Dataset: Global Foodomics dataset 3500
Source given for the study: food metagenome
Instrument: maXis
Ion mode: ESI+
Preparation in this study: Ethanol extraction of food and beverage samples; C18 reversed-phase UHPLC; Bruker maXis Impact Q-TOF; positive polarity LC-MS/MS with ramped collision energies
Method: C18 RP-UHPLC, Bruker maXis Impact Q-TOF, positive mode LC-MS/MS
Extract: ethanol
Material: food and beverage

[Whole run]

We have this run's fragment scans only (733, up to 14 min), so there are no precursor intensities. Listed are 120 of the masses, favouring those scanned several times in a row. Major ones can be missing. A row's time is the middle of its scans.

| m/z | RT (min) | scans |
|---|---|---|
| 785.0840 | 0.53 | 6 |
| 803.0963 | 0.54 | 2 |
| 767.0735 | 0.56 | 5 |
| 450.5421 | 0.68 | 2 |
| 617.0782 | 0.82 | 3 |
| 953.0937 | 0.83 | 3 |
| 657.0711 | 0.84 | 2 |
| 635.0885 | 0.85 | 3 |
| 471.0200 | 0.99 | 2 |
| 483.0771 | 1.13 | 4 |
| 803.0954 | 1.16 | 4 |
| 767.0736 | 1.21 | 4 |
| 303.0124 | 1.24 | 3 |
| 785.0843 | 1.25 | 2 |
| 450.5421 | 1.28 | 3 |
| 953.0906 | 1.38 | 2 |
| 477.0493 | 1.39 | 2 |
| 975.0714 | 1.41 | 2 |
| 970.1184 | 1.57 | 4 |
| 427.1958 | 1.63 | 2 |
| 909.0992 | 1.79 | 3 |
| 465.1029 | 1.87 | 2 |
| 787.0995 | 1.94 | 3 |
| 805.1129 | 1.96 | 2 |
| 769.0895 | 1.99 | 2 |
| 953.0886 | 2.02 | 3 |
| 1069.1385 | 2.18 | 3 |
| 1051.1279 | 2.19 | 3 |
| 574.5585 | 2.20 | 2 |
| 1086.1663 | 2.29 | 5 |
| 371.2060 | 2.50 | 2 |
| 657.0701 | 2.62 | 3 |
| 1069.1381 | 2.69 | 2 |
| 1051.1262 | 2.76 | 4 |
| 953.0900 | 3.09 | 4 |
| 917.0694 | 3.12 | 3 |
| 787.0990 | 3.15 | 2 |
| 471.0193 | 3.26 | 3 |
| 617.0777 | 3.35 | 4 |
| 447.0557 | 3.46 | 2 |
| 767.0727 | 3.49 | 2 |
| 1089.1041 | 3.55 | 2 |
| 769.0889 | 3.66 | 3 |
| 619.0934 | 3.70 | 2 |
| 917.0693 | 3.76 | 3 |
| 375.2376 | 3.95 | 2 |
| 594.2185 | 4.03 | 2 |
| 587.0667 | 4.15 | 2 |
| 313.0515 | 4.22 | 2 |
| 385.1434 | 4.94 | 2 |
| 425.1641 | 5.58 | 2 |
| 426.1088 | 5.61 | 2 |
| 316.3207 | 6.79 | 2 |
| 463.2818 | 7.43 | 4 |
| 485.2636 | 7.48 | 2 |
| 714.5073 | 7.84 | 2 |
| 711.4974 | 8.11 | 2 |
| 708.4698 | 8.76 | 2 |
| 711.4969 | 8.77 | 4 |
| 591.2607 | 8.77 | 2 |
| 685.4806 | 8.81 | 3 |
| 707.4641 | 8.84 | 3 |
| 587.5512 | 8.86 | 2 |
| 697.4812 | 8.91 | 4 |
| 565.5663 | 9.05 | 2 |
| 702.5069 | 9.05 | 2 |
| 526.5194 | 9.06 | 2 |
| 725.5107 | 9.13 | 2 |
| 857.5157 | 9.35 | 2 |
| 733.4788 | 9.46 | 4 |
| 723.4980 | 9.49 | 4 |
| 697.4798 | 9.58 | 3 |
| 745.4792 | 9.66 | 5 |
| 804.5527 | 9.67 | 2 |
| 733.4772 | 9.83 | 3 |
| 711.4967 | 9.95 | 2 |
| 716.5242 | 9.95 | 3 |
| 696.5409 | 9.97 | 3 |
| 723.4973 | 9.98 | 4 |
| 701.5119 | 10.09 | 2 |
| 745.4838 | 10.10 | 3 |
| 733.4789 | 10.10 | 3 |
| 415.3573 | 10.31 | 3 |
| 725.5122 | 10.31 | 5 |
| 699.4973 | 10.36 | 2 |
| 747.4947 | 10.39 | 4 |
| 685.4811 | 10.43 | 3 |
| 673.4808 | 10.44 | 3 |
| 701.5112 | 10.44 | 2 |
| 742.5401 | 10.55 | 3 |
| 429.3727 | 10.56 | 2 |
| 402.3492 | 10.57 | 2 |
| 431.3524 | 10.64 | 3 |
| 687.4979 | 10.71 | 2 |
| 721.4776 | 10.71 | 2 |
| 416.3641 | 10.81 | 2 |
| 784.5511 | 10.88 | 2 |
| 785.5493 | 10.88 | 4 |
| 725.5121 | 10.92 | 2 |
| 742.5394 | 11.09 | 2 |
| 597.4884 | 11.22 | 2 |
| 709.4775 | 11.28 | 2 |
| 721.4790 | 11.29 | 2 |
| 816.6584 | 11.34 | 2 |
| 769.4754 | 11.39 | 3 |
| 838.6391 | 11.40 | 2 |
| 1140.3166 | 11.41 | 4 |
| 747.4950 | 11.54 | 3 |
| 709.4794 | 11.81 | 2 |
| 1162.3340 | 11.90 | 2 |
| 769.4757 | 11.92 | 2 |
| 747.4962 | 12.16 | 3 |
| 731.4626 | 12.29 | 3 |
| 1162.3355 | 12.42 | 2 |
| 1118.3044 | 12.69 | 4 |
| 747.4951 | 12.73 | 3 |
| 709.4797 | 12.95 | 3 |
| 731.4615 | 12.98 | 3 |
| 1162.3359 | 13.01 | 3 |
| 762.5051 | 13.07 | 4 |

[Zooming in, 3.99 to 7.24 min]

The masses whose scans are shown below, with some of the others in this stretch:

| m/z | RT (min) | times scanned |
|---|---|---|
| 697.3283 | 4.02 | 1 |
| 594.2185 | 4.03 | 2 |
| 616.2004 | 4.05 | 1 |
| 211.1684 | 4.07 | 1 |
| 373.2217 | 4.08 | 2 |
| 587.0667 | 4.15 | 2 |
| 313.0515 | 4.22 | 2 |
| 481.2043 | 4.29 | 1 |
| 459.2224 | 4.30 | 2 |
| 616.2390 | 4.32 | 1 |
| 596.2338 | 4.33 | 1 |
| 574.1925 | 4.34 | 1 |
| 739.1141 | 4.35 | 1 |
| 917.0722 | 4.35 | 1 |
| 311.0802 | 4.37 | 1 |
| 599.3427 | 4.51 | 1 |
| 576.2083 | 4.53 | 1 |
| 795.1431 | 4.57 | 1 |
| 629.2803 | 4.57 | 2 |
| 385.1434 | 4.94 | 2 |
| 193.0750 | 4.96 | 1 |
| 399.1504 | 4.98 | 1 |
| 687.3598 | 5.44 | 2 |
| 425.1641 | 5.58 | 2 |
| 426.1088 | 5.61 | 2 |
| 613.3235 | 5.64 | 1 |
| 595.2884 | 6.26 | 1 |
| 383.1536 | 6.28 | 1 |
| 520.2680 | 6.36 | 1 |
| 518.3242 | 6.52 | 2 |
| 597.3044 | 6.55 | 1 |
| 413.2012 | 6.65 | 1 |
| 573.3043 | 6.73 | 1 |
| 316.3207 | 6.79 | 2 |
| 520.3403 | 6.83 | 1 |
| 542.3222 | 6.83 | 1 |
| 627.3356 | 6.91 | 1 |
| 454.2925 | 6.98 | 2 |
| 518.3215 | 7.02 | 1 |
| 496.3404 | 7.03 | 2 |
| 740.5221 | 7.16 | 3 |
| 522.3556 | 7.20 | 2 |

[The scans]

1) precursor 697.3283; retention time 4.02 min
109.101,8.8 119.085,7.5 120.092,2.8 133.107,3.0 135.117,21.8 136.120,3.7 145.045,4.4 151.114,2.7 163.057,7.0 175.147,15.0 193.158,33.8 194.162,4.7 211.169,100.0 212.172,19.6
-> Fragments: 211.169 C13H23O2+, 193.158 C13H21O+. The ion is C31H53O17+. Estimated probability 0.94.

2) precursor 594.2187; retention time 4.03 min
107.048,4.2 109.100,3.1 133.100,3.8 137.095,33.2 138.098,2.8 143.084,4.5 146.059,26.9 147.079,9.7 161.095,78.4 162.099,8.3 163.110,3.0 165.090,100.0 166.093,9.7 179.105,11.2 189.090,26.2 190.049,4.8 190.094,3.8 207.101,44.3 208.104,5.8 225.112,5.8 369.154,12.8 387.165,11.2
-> Assigned ions: 165.090 C10H13O2+, 161.095 C11H13O+. [M+H]+ of C28H35NO13; probably CC(=CC=CCC(C)C(O)CC(=O)O)C(=O)OCC1OC(OC2(C(=O)O)CC(=O)Nc3ccccc32)C(O)C(O)C1O or a near isomer. Estimated probability 0.74.

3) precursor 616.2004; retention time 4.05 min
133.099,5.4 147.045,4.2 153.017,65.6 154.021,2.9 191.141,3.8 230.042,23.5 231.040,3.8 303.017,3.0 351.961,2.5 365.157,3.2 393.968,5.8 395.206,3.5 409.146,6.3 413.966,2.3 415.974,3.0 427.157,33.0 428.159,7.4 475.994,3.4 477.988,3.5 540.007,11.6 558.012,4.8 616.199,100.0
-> Appears at about the same time as scan 2, and together they fit one molecule, C28H35NO13, as [M+H]+ there and [M+Na]+ here. That would make the ion C28H35NNaO13+.
Possible structures for C28H35NO13 [M+Na]+ (probability): 0.36 CC(=CC=CCC(C)C(O)CC(=O)O)C(=O)OCC1OC(OC2(C(=O)O)CC(=O)Nc3ccccc32)C(O)C(O)C1O; 0.64 none of these

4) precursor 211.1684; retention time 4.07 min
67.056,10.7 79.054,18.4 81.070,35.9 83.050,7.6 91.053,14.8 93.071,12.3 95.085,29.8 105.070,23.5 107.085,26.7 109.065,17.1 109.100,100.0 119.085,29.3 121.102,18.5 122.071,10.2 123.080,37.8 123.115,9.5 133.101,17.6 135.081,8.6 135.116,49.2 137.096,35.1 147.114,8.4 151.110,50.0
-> Assigned ions: 151.110 C10H15O+, 135.116 C10H15+, 109.100 C8H13+. The ion is C13H23O2+. Estimated probability 1.00.

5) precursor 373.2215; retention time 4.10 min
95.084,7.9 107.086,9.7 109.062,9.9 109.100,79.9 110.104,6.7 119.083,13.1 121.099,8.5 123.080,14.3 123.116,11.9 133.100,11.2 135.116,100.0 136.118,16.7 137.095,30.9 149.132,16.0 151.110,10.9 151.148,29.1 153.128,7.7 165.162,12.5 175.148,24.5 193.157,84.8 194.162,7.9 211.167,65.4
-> Losses from the precursor: C6H10O5 to 211.167, C6H12O6 to 193.157. Fragment formulas: 193.157 C13H21O+, 135.116 C10H15+, 109.100 C8H13+. Likely formula C19H32O7 ([M+H]+, ion C19H33O7+). Estimated probability 0.96.
Possible structures for C19H32O7 [M+H]+ (probability): 0.12 CC1=CC(=O)CC(C)(C)C1CCC(C)OC1OC(CO)C(O)C(O)C1O; 0.88 none of these

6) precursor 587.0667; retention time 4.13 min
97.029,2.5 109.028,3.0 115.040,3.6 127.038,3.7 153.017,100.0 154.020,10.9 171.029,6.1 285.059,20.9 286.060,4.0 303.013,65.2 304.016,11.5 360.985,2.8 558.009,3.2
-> Fragment formulas: 171.029 C7H7O5+, 153.017 C7H5O4+. Likely formula C26H18O16 ([M+H]+, ion C26H19O16+). Estimated probability 0.98.
Possible structures for C26H18O16 [M+H]+ (probability): 0.07 O=C(OC1C(O)COC(Oc2c(O)cc3c(=O)oc4c(O)c(O)cc5c(=O)oc2c3c45)C1O)c1cc(O)c(O)c(O)c1; 0.07 O=C(OC1C(O)COC(Oc2cc3c(=O)oc4c(O)c(O)cc5c(=O)oc(c2O)c3c45)C1O)c1cc(O)c(O)c(O)c1 (in silico); 0.03 O=C(OC1COC(Oc2cc3c(=O)oc4c(O)c(O)cc5c(=O)oc(c2O)c3c45)C(O)C1O)c1cc(O)c(O)c(O)c1 (in silico); 0.83 none of these

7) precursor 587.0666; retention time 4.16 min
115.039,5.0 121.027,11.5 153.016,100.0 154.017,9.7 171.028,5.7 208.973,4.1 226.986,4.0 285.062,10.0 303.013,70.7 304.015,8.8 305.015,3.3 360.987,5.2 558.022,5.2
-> Likely formula C26H18O16 ([M+H]+, ion C26H19O16+). Some main peaks are unassigned, so the spectrum may be mixed.

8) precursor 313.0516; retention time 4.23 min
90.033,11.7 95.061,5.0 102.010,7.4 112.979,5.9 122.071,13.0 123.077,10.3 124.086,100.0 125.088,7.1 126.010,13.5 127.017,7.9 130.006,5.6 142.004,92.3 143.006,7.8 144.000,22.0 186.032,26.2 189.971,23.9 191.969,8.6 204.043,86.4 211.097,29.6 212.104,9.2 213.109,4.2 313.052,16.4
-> Assigned product ions: 211.097 C12H11N4+, 189.971 C6H5ClNO2S+, 142.004 C6H5ClNO+, 126.010 C6H5ClN+, 124.086 C6H10N3+, 122.071 C6H8N3+. Tentatively Cc1cc(C)nc(NS(=O)(=O)c2ccc(N)c(Cl)c2)n1 (C12H13ClN4O2S, [M+H]+). Estimated probability 0.65.
Possible structures for C12H13ClN4O2S [M+H]+ (probability): 0.65 Cc1cc(C)nc(NS(=O)(=O)c2ccc(N)c(Cl)c2)n1; 0.05 Cc1cc(C)nc(NS(=O)(=O)c2ccc(N)cc2Cl)n1; 0.30 none of these

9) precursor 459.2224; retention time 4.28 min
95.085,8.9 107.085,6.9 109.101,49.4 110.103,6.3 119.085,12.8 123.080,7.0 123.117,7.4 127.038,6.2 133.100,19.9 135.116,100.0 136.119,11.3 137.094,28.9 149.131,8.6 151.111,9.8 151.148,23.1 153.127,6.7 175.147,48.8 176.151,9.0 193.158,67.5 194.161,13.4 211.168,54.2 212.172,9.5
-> Losses from the precursor: C12H20O10 to 135.116. Fragment formulas: 211.168 C13H23O2+, 193.158 C13H21O+, 135.116 C10H15+, 109.101 C8H13+. Tentatively CC1=CC(=O)CC(C)(C)C1CCC(C)OC1OC(COC(=O)CC(=O)O)C(O)C(O)C1O or a related isomer (C22H34O10, [M+H]+). Estimated probability 0.68.

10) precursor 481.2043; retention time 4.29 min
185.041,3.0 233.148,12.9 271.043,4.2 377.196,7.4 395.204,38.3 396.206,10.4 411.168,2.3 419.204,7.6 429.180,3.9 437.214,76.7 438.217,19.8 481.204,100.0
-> Appears at about the same time as scan 9, and the two masses fit one molecule, C22H34O10, as [M+H]+ there and [M+Na]+ here. The ion is then C22H34NaO10+.

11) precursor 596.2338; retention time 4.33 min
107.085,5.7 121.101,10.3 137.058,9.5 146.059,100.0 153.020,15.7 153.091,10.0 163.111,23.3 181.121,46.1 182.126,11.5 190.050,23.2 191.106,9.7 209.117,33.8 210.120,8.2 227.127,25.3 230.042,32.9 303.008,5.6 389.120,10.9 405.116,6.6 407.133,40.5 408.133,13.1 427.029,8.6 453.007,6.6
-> Fragments with one fitting formula: 121.101 C9H13+, 107.085 C8H11+.

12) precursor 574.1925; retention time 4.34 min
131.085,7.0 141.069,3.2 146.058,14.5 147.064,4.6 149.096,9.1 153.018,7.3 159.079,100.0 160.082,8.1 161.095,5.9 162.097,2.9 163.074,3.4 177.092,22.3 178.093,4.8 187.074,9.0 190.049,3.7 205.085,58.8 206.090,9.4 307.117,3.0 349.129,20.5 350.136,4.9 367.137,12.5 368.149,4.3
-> Fragments with one fitting formula: 149.096 C10H13O+, 131.085 C10H11+.

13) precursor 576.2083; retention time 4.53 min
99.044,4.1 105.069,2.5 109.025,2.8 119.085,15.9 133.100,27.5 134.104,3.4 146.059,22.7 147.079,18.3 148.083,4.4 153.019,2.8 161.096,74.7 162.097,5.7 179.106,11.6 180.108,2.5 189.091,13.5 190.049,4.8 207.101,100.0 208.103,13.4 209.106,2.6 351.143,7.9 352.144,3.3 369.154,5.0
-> Peaks explained: 207.101 C12H15O3+, 161.096 C11H13O+. Tentative composition C28H34NO12+. Estimated probability 0.87.

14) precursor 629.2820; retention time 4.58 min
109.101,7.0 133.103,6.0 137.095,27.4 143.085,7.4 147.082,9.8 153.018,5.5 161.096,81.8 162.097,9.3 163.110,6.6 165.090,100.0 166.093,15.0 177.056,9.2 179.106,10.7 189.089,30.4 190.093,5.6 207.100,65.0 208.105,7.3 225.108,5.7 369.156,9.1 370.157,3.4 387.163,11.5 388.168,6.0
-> Fragments with one fitting formula: 143.085 C11H11+, 109.101 C8H13+.

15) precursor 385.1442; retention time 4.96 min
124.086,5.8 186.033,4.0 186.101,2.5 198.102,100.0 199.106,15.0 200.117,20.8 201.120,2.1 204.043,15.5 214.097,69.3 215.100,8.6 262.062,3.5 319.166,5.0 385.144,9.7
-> Fragment formulas: 319.166 C18H19N6+, 214.097 C12H12N3O+, 200.117 C12H14N3+, 124.086 C6H10N3+. Likely formula C18H20N6O2S ([M+H]+, ion C18H21N6O2S+). Estimated probability 0.97.
Possible structures for C18H20N6O2S [M+H]+ (probability): 0.23 Cc1cc(C)nc(Nc2ccc(S(=O)(=O)Nc3nc(C)cc(C)n3)cc2)n1 (in silico); 0.77 none of these

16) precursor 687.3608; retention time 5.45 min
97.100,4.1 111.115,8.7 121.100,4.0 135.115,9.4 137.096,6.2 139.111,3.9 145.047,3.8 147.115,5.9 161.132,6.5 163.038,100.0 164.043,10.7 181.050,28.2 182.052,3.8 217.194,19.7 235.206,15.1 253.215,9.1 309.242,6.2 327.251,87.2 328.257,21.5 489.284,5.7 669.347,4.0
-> Fragments with one fitting formula: 161.132 C12H17+, 111.115 C8H15+. Tentative formulas, best first: C35H51N4O10+, score 0.10.

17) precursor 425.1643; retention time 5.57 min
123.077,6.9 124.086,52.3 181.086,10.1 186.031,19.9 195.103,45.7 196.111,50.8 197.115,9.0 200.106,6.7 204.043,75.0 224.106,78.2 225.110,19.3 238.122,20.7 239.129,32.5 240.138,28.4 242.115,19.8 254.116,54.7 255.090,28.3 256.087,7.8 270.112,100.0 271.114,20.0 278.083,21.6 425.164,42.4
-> Tentative formulas, best first: C22H25N4O3S+, score 0.18.

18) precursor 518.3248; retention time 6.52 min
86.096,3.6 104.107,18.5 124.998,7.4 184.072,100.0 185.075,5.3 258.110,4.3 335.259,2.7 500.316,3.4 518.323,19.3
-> Peaks explained: 184.072 C5H15NO4P+, 104.107 C5H14NO+. Fragments are those of a lysophosphatidylcholine. Mass fits LPC 18:3, C26H48NO7P, as [M+H]+. The chain is known only by its carbons and double bonds.

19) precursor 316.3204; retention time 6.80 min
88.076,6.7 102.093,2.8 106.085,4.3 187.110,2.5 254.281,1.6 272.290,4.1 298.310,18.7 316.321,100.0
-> Fragment formulas: 298.310 C19H40NO+, 254.281 C17H36N+. The ion is C19H42NO2+. Estimated probability 1.00.

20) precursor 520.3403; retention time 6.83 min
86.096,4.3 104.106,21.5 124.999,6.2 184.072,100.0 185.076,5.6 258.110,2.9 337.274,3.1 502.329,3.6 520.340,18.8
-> Peaks explained: 184.072 C5H15NO4P+, 124.999 C2H6O4P+, 104.106 C5H14NO+, 86.096 C5H12N+. Fragments are those of a lysophosphatidylcholine. Mass fits LPC 18:2, C26H50NO7P, as [M+H]+.

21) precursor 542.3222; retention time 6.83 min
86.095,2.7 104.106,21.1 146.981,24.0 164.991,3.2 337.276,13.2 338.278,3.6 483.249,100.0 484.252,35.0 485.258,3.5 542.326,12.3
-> Appears at about the same time as scan 20, and the two masses fit one molecule, C26H50NO7P, as [M+H]+ there and [M+Na]+ here. The ion is then C26H50NNaO7P+.

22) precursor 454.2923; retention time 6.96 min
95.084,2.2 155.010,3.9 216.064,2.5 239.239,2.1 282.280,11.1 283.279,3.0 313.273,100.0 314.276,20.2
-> Fragments: 313.273 C19H37O3+, 282.280 C18H36NO+. Lipid: LPE 16:0 (C21H44NO7P, [M+H]+). Branching and the place of the chain on the backbone are not determined.

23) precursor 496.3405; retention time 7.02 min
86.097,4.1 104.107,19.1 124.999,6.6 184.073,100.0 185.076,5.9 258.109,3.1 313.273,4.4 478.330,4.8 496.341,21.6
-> Assigned ions: 184.073 C5H15NO4P+, 104.107 C5H14NO+. lysophosphatidylcholine; LPC 16:0; C24H50NO7P; [M+H]+.

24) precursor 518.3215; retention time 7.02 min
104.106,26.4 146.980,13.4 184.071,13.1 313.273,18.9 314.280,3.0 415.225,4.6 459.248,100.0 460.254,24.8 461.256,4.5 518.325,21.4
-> Elutes with scan 23, and the two masses fit one molecule, C24H50NO7P, as [M+H]+ there and [M+Na]+ here. Fragments: 459.248 C21H41NaO7P+, 313.273 C19H37O3+, 146.980 C2H5NaO4P+, 104.106 C5H14NO+. Lipid LPC 16:0 (C24H50NO7P, [M+Na]+); chains and positions are not fixed. Estimated probability 0.96.

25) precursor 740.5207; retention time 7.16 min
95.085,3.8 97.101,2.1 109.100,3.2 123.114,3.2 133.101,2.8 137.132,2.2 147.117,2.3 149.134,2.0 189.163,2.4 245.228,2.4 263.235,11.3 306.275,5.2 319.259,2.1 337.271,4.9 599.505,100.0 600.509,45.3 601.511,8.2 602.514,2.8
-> Peaks explained: 337.271 C21H37O3+, 263.235 C18H31O+. PE 36:4, C41H74NO8P, [M+H]+; phosphatidylethanolamine by its class-specific fragments.

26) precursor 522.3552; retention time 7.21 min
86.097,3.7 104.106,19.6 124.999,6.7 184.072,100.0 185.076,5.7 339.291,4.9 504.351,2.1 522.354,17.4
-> Assigned ions: 184.072 C5H15NO4P+, 104.106 C5H14NO+. LPC 18:1, C26H52NO7P, [M+H]+; lysophosphatidylcholine by its class-specific fragments. The chain is known only by its carbons and double bonds.

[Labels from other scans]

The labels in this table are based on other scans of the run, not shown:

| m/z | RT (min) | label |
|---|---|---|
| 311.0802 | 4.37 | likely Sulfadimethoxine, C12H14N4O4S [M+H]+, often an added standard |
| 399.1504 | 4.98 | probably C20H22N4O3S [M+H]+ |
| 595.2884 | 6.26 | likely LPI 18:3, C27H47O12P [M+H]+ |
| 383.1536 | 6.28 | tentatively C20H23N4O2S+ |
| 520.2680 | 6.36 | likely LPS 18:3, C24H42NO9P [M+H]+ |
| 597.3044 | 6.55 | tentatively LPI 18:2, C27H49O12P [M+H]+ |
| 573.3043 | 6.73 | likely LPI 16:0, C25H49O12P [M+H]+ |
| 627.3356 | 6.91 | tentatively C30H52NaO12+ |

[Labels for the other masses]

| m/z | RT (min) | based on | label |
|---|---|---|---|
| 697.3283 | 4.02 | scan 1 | C31H53O17+ |
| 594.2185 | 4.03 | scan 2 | likely CC(=CC=CCC(C)C(O)CC(=O)O)C(=O)OCC1OC(OC2(C(=O)O)CC(=O)Nc3ccccc32)C(O)C(O)C1O or an isomer, C28H35NO13 [M+H]+ |
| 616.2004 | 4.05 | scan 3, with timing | probably [M+Na]+ of the molecule that gives 594.2185 (C28H35NO13) |
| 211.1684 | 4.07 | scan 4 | C13H23O2+ |
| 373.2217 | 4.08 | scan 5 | probably C19H32O7 [M+H]+ |
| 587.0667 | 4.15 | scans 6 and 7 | probably C26H18O16 [M+H]+ |
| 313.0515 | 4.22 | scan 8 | tentatively Cc1cc(C)nc(NS(=O)(=O)c2ccc(N)c(Cl)c2)n1, C12H13ClN4O2S [M+H]+, often an added standard |
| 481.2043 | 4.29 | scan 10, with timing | probably [M+Na]+ of the molecule that gives 459.2224 (C22H34O10) |
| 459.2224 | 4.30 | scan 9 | tentatively CC1=CC(=O)CC(C)(C)C1CCC(C)OC1OC(COC(=O)CC(=O)O)C(O)C(O)C1O or an isomer, C22H34O10 [M+H]+ |
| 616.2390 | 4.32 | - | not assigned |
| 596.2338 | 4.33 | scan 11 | not assigned |
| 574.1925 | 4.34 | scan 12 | not assigned |
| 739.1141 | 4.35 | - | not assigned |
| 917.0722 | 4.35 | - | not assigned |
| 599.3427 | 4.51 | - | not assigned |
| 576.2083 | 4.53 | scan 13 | tentatively C28H34NO12+ |
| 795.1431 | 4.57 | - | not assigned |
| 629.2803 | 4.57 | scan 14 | not assigned |
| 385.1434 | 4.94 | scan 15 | probably C18H20N6O2S [M+H]+ |
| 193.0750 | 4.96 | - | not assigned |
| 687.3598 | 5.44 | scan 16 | not assigned |
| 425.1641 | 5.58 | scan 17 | not assigned |
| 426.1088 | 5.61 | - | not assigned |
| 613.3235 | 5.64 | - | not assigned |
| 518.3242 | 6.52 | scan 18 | LPC 18:3, C26H48NO7P [M+H]+ |
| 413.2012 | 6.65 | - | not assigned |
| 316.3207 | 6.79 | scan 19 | C19H42NO2+ |
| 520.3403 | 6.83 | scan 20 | LPC 18:2, C26H50NO7P [M+H]+ |
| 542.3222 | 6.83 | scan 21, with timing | probably [M+Na]+ of the molecule that gives 520.3403 (LPC 18:2) |
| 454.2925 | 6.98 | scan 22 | LPE 16:0, C21H44NO7P [M+H]+ |
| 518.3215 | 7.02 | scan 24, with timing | probably [M+Na]+ of the molecule that gives 496.3404 (LPC 16:0) |
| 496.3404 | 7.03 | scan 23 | LPC 16:0, C24H50NO7P [M+H]+ |
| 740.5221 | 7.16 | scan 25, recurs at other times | PE 36:4, C41H74NO8P [M+H]+ (perhaps background, or a peak's tail) |
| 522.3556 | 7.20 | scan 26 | LPC 18:1, C26H52NO7P [M+H]+ |

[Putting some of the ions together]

- At 4.03 min, 2 masses probably come from one molecule, likely CC(=CC=CCC(C)C(O)CC(=O)O)C(=O)OCC1OC(OC2(C(=O)O)CC(=O)Nc3ccccc32)C(O)C(O)C1O or an isomer (C28H35NO13): 594.2185 [M+H]+ and 616.2004 [M+Na]+.
- At 4.30 min, 2 masses probably come from one molecule, tentatively CC1=CC(=O)CC(C)(C)C1CCC(C)OC1OC(COC(=O)CC(=O)O)C(O)C(O)C1O or an isomer (C22H34O10): 459.2224 [M+H]+ and 481.2043 [M+Na]+.
- At 6.83 min, 2 masses probably come from one molecule, LPC 18:2 (C26H50NO7P): 520.3403 [M+H]+ and 542.3222 [M+Na]+.
- At 7.03 min, 2 masses probably come from one molecule, LPC 16:0 (C24H50NO7P): 496.3404 [M+H]+ and 518.3215 [M+Na]+.